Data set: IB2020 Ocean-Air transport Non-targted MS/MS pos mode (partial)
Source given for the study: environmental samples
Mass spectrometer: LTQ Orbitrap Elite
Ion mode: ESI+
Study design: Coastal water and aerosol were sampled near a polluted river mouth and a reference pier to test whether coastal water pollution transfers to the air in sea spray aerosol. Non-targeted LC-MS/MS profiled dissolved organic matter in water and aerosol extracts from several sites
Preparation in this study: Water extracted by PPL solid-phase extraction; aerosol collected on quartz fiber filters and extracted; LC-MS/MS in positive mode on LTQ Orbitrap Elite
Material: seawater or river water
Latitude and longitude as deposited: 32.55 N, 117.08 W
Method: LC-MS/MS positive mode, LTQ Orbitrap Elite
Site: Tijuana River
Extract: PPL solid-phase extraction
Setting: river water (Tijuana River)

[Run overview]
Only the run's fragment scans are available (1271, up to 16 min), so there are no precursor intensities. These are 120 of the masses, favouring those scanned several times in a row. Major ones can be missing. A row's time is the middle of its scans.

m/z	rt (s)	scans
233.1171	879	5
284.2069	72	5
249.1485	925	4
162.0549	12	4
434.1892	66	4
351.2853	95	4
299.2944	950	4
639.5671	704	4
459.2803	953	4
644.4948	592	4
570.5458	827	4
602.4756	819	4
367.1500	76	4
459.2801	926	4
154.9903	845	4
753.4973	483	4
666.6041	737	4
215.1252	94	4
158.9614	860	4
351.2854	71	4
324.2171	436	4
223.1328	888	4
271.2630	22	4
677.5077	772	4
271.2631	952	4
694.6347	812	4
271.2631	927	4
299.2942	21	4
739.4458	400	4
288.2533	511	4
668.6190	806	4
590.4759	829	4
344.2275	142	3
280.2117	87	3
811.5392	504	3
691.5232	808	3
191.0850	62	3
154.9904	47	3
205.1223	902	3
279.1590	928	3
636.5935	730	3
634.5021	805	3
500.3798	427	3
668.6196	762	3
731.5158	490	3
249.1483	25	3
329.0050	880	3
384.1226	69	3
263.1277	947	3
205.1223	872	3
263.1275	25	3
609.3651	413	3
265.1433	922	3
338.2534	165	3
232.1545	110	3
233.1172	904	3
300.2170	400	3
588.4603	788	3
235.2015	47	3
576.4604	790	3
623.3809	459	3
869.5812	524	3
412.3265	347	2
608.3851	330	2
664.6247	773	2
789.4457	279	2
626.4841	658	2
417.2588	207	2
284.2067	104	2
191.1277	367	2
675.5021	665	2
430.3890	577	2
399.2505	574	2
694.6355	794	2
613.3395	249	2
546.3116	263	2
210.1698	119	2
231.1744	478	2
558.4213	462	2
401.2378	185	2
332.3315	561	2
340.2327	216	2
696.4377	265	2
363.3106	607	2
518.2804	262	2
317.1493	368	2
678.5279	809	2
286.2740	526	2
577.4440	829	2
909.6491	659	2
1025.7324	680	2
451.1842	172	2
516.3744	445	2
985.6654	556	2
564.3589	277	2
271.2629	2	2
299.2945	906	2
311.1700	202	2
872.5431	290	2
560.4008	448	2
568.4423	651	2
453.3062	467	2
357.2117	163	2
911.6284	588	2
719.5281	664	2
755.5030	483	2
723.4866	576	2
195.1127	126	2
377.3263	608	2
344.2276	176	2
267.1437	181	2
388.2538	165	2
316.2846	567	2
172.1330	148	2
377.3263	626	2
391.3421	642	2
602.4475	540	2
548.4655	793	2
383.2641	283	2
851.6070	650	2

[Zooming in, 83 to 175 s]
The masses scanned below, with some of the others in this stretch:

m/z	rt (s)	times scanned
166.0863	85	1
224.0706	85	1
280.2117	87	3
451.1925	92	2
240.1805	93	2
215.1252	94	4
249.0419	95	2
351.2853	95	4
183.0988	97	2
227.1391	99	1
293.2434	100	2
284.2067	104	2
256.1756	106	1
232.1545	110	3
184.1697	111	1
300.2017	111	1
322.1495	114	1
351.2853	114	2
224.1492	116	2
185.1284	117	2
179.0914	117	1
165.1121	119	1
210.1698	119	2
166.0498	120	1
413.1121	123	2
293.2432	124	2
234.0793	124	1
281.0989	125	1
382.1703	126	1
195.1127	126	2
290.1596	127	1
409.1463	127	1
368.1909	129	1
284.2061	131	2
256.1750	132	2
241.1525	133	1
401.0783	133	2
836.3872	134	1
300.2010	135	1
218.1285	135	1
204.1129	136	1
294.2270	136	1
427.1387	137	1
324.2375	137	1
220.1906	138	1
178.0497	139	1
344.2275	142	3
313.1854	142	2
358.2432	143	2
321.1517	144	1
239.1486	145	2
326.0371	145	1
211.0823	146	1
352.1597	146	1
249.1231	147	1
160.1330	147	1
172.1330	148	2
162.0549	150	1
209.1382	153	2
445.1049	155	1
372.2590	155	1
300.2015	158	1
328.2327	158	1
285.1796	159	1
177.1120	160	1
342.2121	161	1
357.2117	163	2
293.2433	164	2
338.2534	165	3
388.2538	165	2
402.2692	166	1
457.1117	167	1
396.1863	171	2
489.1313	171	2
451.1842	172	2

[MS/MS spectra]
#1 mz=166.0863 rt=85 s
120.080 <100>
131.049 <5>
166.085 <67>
Likely Phenylalanine, NC(Cc1ccccc1)C(=O)O (C9H11NO2, [M+H]+). Estimated probability 0.75.
Structure candidates for C9H11NO2 [M+H]+, most likely first: 75% Phenylalanine, NC(Cc1ccccc1)C(=O)O; 25% not listed
Fragment ions: 120.080 = C8H10N+ phenylalanine immonium; 131.049 = C9H7O+ (H2O + NH3 lost); 166.085 = precursor

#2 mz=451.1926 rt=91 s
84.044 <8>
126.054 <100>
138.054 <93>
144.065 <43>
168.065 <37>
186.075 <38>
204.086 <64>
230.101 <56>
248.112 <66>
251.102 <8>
Tentative composition C18H31N2O11+. Estimated probability 0.69.
Fragment ions: 84.044 = C4H6NO+; 126.054 = C6H8NO2+; 138.054 = C7H8NO2+; 144.065 = C6H10NO3+; 168.065 = C8H10NO3+; 186.075 = C8H12NO4+; 204.086 = C8H14NO5+; 230.101 = C10H16NO5+; 248.112 = C10H18NO6+

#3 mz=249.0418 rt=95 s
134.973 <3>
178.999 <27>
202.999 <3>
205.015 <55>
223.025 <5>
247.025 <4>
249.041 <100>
Reads as iron adduct ion (FeC8H17O5+). Estimated probability 0.78.

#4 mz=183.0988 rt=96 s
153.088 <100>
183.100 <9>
Precursor loses CH2O to 153.088.

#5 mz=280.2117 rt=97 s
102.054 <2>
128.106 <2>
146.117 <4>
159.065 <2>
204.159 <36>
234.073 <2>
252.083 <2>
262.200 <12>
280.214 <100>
Precursor loses H2O to 262.200. Ranked ion formulas (unconfirmed): C13H30NO5+, score 0.95. Top candidate: [M+H]+ of C13H29NO5. Assuming C13H30NO5+: assigned ions: 262.200 C13H28NO4+, 204.159 C10H22NO3+, 146.117 C7H16NO2+, 128.106 C7H14NO+, 102.054 C4H8NO2+.

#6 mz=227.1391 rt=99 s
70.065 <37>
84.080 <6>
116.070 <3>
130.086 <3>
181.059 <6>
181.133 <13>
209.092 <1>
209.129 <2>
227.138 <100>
Likely formula C11H18N2O3 ([M+H]+, ion C11H19N2O3+). Estimated probability 0.96. Class: Carboxylic acids and derivatives.
Fragment ions: 70.065 = C4H8N+; 84.080 = C5H10N+; 116.070 = C5H10NO2+; 130.086 = C6H12NO2+ (C5H7NO lost); 181.133 = C10H17N2O+ (CH2O2 lost); 227.138 = precursor

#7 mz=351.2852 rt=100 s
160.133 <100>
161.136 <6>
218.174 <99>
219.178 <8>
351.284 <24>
Tentatively CC(O)COC(C)CN(CCN(CC(C)O)CC(C)O)CC(C)O (C17H38N2O5, [M+H]+). Estimated probability 0.62.
Structure candidates for C17H38N2O5 [M+H]+, most likely first: 62% CC(O)COC(C)CN(CCN(CC(C)O)CC(C)O)CC(C)O; 38% not listed
Fragment ions: 160.133 = C8H18NO2+; 218.174 = C11H24NO3+; 351.284 = precursor

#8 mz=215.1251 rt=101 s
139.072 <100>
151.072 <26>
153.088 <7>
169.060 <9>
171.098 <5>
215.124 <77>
Tentatively 2-N,4-N-bis(methoxymethyl)-1,3,5-triazine-2,4,6-triamine, COCNc1nc(N)nc(NCOC)n1 or a related isomer (C7H14N6O2, [M+H]+). Estimated probability 0.51.

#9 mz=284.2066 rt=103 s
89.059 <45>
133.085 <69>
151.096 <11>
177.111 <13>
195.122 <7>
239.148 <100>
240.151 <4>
Tentatively 3,6,9,12,15-Pentaoxaheptadecan-1-ol, CCOCCOCCOCCOCCOCCO (C12H26O6, [M+NH4]+). Estimated probability 0.55.
Structure candidates for C12H26O6 [M+NH4]+, most likely first: 55% 3,6,9,12,15-Pentaoxaheptadecan-1-ol, CCOCCOCCOCCOCCOCCO; 45% not listed
Fragment ions: 89.059 = C4H9O2+; 133.085 = C6H13O3+; 151.096 = C6H15O4+; 195.122 = C8H19O5+ (C4H11NO lost); 239.148 = C10H23O6+ (C2H7N lost)

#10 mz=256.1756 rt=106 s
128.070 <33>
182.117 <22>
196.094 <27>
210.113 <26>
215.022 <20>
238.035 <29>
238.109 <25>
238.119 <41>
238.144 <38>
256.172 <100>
Tentative composition C10H26NO6+. This ion alone may not settle the call.

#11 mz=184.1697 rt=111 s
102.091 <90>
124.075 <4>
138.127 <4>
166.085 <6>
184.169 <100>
Ranked ion formulas (unconfirmed): C11H22NO+, score 0.57. Top candidate: [M+H]+ of C11H21NO. Assuming C11H22NO+: assigned product ions: 138.127 C9H16N+, 102.091 C5H12NO+.

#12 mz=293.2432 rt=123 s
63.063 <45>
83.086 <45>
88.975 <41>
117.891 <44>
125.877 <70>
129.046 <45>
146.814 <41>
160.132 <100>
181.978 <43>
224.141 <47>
Tentatively Edetol, CC(O)CN(CCN(CC(C)O)CC(C)O)CC(C)O (C14H32N2O4, [M+H]+).

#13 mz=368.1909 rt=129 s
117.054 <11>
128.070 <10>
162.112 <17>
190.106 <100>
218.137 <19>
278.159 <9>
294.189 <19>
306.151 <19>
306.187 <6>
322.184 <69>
Likely formula C15H29NO9 ([M+H]+, ion C15H30NO9+). Estimated probability 0.91. Class: Carboxylic acids and derivatives.
Fragment ions: 117.054 = C5H9O3+; 128.070 = C6H10NO2+; 162.112 = C7H16NO3+; 190.106 = C8H16NO4+; 218.137 = C10H20NO4+; 278.159 = C12H24NO6+ (C3H6O3 lost); 294.189 = C13H28NO6+ (C2H2O3 lost); 322.184 = C14H28NO7+ (CH2O2 lost)

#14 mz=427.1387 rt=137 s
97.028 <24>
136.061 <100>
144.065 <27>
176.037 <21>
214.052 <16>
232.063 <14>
Likely formula C16H22N6O6S ([M+H]+, ion C16H23N6O6S+). Estimated probability 0.99. Class: 5'-deoxyribonucleosides.
Structure candidates for C16H22N6O6S [M+H]+, most likely first: 9% COC(=O)C(CSCC1OC(n2cnc3c(N)ncnc32)C(O)C1O)NC(C)=O (in silico); 4% CC(=O)NC(CCSCC1OC(n2cnc3c(N)ncnc32)C(O)C1O)C(=O)O (in silico); 87% not listed
Fragment ions: 97.028 = C5H5O2+; 136.061 = C5H6N5+; 144.065 = C6H10NO3+; 176.037 = C6H10NO3S+; 214.052 = C9H12NO3S+; 232.063 = C9H14NO4S+

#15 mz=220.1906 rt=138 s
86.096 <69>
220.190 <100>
Composition C11H26NO3+; not identified further. Estimated probability 0.99.
Fragment ions: 86.096 = C5H12N+; 220.190 = precursor

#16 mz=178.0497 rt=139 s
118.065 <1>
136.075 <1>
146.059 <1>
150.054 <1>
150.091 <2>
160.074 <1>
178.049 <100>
Composition C9H8NO3+; not identified further. Possibly formed in the source.

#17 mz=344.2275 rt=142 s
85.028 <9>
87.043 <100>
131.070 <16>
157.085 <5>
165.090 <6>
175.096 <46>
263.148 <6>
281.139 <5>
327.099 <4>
Likely heptaethylene glycol, OCCOCCOCCOCCOCCOCCOCCO (C14H30O8, [M+NH4]+). Estimated probability 0.78. Class: Organooxygen compounds.
Structure candidates for C14H30O8 [M+NH4]+, most likely first: 78% heptaethylene glycol, OCCOCCOCCOCCOCCOCCOCCO; 22% not listed
Fragment ions: 85.028 = C4H5O2+; 87.043 = C4H7O2+; 131.070 = C6H11O3+; 157.085 = C8H13O3+; 165.090 = C10H13O2+; 175.096 = C8H15O4+; 263.148 = C12H23O6+

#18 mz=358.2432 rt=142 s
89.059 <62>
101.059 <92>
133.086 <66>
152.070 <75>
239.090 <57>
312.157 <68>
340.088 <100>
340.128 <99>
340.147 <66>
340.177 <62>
Tentative composition C15H36NO8+. This scan alone may not settle the call.

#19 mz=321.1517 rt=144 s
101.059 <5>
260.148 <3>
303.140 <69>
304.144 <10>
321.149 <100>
Precursor loses H2O to 303.140. Small ions: 101.059 C5H9O2+. Ranked ion formulas (unconfirmed): C18H25O3S+, score 0.28.

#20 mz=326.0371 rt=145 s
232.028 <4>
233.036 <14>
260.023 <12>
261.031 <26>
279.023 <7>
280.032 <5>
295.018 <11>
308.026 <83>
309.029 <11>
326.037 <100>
Likely Urothion, CSc1c(C(O)CO)sc2nc3nc(N)[nH]c(=O)c3nc12 (C11H11N5O3S2, [M+H]+). Estimated probability 0.77. Class: Pteridines and derivatives.
Structure candidates for C11H11N5O3S2 [M+H]+, most likely first: 77% Urothion, CSc1c(C(O)CO)sc2nc3nc(N)[nH]c(=O)c3nc12; 23% not listed
Fragment ions: 232.028 = C9H6N5OS+ (C2H6O2S lost); 260.023 = C10H6N5O2S+; 261.031 = C10H7N5O2S+•; 295.018 = C10H9N5O2S2+•; 308.026 = C11H10N5O2S2+ (H2O lost); 326.037 = precursor

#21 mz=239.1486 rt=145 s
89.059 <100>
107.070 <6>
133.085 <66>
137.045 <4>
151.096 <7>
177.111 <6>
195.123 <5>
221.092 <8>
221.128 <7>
Likely pentaethylene glycol, OCCOCCOCCOCCOCCO (C10H22O6, [M+H]+). Estimated probability 0.83. Class: Organooxygen compounds.
Structure candidates for C10H22O6 [M+H]+, most likely first: 83% pentaethylene glycol, OCCOCCOCCOCCOCCO; 17% not listed
Fragment ions: 89.059 = C4H9O2+ from *CCOCCO; 107.070 = C4H11O3+ from *OCCOCCO; 133.085 = C6H13O3+ from *CCOCCOCCO; 151.096 = C6H15O4+ from *OCCOCCOCCO; 177.111 = C8H17O4+ from *CCOCCOCCOCCO

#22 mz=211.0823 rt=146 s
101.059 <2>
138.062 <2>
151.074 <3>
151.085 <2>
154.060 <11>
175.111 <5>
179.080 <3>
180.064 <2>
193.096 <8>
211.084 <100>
Small ions: 154.060 C6H8N3O2+, 101.059 C5H9O2+.

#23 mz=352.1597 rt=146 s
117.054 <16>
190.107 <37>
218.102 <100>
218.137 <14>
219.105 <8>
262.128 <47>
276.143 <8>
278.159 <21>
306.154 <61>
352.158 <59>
Likely formula C14H25NO9 ([M+H]+, ion C14H26NO9+). Estimated probability 0.81. Class: Carboxylic acids and derivatives.
Fragment ions: 117.054 = C5H9O3+; 190.107 = C8H16NO4+; 218.102 = C9H16NO5+; 218.137 = C10H20NO4+; 262.128 = C11H20NO6+ (C3H6O3 lost); 276.143 = C12H22NO6+ (C2H4O3 lost); 278.159 = C12H24NO6+ (C2H2O3 lost); 306.154 = C13H24NO7+ (CH2O2 lost); 352.158 = precursor

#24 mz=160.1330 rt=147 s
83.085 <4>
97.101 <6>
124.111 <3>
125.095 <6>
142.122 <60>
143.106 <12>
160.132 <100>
Putatively Pregabalin (C8H17NO2, [M+H]+): C(C(C)C)C(CN)CC(=O)O No standard was run, so an isomer is possible. Belongs to Organic acids and derivatives / Carboxylic acids and derivatives.
Fragment ions: 83.085 = C6H11+ (C2H7NO2 lost); 97.101 = C7H13+ (CH5NO2 lost); 124.111 = C8H14N+ (2 H2O lost); 125.095 = C8H13O+ (H2O + NH3 lost); 142.122 = C8H16NO+ (H2O lost); 143.106 = C8H15O2+ (NH3 lost); 160.132 = precursor

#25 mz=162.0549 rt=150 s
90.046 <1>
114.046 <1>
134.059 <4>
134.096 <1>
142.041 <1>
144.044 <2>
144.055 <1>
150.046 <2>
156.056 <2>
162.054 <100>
Tentative composition C9H8NO2+.

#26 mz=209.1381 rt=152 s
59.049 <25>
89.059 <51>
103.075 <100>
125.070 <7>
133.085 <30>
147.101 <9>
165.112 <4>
Likely COCCOCCOCCOCCO (C9H20O5, [M+H]+). Estimated probability 0.82. Class: Organooxygen compounds.
Structure candidates for C9H20O5 [M+H]+, most likely first: 82% COCCOCCOCCOCCO; 18% not listed
Fragment ions: 59.049 = C3H7O+; 89.059 = C4H9O2+; 103.075 = C5H11O2+ from *CCOCCOC; 133.085 = C6H13O3+ (C3H8O2 lost); 147.101 = C7H15O3+ from *CCOCCOCCOC; 165.112 = C7H17O4+ (C2H4O lost)

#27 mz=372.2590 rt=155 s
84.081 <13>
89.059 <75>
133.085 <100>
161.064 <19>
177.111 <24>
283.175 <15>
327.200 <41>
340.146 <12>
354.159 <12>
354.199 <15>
Likely formula C16H34O8 ([M+NH4]+, ion C16H38NO8+). Estimated probability 0.89. Class: Organooxygen compounds. This scan alone may not settle the call.
Structure candidates for C16H34O8 [M+NH4]+, most likely first: 16% CCOCCOCCOCCOCCOCCOCCOCCO; 84% not listed
Fragment ions: 89.059 = C4H9O2+; 133.085 = C6H13O3+; 177.111 = C8H17O4+; 327.200 = C14H31O8+ (C2H7N lost)

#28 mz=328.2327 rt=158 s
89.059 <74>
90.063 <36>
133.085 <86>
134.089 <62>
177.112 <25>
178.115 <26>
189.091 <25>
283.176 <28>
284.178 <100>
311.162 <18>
Tentative composition C14H34NO7+. This scan alone may not settle the call. Much of the strong signal is not assigned to this ion.

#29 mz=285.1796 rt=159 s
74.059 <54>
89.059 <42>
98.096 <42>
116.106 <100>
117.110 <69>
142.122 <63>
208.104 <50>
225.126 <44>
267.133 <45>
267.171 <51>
Small ions: 142.122 C8H16NO+, 116.106 C6H14NO+, 98.096 C6H12N+, 89.059 C4H9O2+, 74.059 C3H8NO+. Possible markers: 89.059 (polyethylene glycol unit).

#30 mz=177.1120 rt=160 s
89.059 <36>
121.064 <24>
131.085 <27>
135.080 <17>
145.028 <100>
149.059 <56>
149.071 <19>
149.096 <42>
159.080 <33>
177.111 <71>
Likely formula C8H16O4 ([M+H]+, ion C8H17O4+).

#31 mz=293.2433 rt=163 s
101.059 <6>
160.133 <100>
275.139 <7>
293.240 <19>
Tentatively Edetol, CC(O)CN(CCN(CC(C)O)CC(C)O)CC(C)O or a related isomer (C14H32N2O4, [M+H]+). Estimated probability 0.65.
Structure candidates for C14H32N2O4 [M+H]+, most likely first: 35% Edetol, CC(O)CN(CCN(CC(C)O)CC(C)O)CC(C)O; 65% not listed
Fragment ions: 101.059 = C5H9O2+; 160.133 = C8H18NO2+; 293.240 = precursor

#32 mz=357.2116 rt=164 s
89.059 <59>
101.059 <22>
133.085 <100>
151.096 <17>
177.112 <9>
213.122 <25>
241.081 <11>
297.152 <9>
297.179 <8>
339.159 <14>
Ranked ion formulas (unconfirmed): C15H33O9+, score 0.68. Top candidate: [M+H]+ of C15H32O9. Assuming C15H33O9+: fragments: 297.152 C12H25O8+, 177.112 C8H17O4+, 151.096 C6H15O4+, 133.085 C6H13O3+, 101.059 C5H9O2+, 89.059 C4H9O2+.

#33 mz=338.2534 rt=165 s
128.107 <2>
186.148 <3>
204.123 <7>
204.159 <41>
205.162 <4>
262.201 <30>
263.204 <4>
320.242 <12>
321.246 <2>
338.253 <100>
Likely formula C16H35NO6 ([M+H]+, ion C16H36NO6+). Estimated probability 0.93.
Fragment ions: 128.107 = C7H14NO+; 204.159 = C10H22NO3+; 262.201 = C13H28NO4+ (C3H8O2 lost); 338.253 = precursor

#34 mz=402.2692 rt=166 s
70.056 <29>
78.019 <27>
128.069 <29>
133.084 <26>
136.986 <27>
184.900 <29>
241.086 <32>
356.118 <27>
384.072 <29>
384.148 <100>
Tentative composition C17H40NO9+. This scan alone may not settle the call.

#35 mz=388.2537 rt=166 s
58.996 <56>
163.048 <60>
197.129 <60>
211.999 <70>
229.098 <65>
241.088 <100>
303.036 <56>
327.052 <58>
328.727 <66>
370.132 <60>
Composition C16H38NO9+; not identified further. This scan alone may not settle the call.

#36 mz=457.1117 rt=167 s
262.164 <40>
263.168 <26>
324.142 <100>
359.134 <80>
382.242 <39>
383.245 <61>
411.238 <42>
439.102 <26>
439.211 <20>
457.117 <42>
Tentatively flavin mononucleotide, Cc1cc2nc3c(O)nc(=O)nc-3n(CC(O)C(O)C(O)COP(=O)(O)O)c2cc1C (C17H21N4O9P, [M+H]+).

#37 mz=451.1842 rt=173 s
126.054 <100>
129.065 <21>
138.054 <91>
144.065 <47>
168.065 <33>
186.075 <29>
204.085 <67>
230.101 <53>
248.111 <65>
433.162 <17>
Small ions: 168.065 C8H10NO3+, 144.065 C6H10NO3+, 138.054 C7H8NO2+, 129.065 C5H9N2O2+, 126.054 C6H8NO2+.

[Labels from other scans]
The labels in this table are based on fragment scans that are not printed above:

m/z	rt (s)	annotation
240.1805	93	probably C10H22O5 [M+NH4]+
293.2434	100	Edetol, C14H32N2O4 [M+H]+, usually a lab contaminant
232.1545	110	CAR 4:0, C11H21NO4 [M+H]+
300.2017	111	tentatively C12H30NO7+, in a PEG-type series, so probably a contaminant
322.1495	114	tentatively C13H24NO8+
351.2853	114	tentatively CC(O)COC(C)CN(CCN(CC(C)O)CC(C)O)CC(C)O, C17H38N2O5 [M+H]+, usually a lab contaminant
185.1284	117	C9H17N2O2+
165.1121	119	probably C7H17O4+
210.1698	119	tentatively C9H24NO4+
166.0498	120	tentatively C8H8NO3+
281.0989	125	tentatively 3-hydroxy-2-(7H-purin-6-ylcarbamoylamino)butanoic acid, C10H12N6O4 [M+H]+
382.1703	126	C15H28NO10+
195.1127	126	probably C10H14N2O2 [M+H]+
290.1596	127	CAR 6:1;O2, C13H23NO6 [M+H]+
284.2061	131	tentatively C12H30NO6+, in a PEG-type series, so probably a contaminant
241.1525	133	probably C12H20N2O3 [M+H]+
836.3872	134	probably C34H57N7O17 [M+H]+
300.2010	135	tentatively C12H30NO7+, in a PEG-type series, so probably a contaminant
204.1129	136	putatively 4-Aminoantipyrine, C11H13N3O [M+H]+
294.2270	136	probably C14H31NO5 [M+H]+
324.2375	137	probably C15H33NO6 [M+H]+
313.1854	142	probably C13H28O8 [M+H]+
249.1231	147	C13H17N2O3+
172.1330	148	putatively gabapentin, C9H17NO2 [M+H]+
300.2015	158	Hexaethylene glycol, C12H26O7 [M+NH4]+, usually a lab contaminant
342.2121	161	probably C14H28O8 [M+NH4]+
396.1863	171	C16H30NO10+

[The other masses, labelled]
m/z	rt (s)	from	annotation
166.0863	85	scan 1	likely Phenylalanine, C9H11NO2 [M+H]+
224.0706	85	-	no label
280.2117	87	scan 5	no label
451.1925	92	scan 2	tentatively C18H31N2O11+
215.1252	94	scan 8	tentatively 2-N,4-N-bis(methoxymethyl)-1,3,5-triazine-2,4,6-triamine or an isomer, C7H14N6O2 [M+H]+, usually a lab contaminant
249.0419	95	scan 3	probably an iron adduct ion
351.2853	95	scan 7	tentatively CC(O)COC(C)CN(CCN(CC(C)O)CC(C)O)CC(C)O, C17H38N2O5 [M+H]+, usually a lab contaminant
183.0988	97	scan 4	no label
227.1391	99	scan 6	probably C11H18N2O3 [M+H]+
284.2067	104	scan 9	tentatively 3,6,9,12,15-Pentaoxaheptadecan-1-ol, C12H26O6 [M+NH4]+, usually a lab contaminant
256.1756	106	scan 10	tentatively C10H26NO6+, in a PEG-type series, so probably a contaminant
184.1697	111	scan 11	no label
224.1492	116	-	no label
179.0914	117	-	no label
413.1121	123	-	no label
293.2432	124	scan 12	tentatively Edetol, C14H32N2O4 [M+H]+, usually a lab contaminant
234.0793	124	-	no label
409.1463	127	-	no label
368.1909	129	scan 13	probably C15H29NO9 [M+H]+
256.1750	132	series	probably a PEG-type polymer or detergent, one of a series with steps of C2H4O
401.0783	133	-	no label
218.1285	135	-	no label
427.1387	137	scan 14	probably C16H22N6O6S [M+H]+
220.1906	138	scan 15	C11H26NO3+
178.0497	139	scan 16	probably C9H8NO3+
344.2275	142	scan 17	likely heptaethylene glycol, C14H30O8 [M+NH4]+, usually a lab contaminant
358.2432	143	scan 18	tentatively C15H36NO8+
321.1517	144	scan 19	no label
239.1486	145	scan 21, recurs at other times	likely pentaethylene glycol, C10H22O6 [M+H]+, usually a lab contaminant (perhaps background, or a peak's tail)
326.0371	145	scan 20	likely Urothion, C11H11N5O3S2 [M+H]+
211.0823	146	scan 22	no label
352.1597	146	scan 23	probably C14H25NO9 [M+H]+
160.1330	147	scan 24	putatively Pregabalin, C8H17NO2 [M+H]+
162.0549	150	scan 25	tentatively C9H8NO2+
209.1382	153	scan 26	likely COCCOCCOCCOCCO, C9H20O5 [M+H]+, usually a lab contaminant
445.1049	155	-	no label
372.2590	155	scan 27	probably C16H34O8 [M+NH4]+, in a PEG-type series, so probably a contaminant
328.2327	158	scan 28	tentatively C14H34NO7+ (the spectrum may be mixed), in a PEG-type series, so probably a contaminant
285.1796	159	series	probably a PEG-type polymer or detergent, one of a series with steps of C2H4O
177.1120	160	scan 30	probably C8H16O4 [M+H]+
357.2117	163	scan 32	no label
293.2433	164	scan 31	tentatively Edetol or an isomer, C14H32N2O4 [M+H]+, usually a lab contaminant
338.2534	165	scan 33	probably C16H35NO6 [M+H]+
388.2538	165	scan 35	probably C16H38NO9+, in a PEG-type series, so probably a contaminant
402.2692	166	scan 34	tentatively C17H40NO9+
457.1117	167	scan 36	tentatively flavin mononucleotide, C17H21N4O9P [M+H]+
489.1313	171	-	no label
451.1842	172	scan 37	no label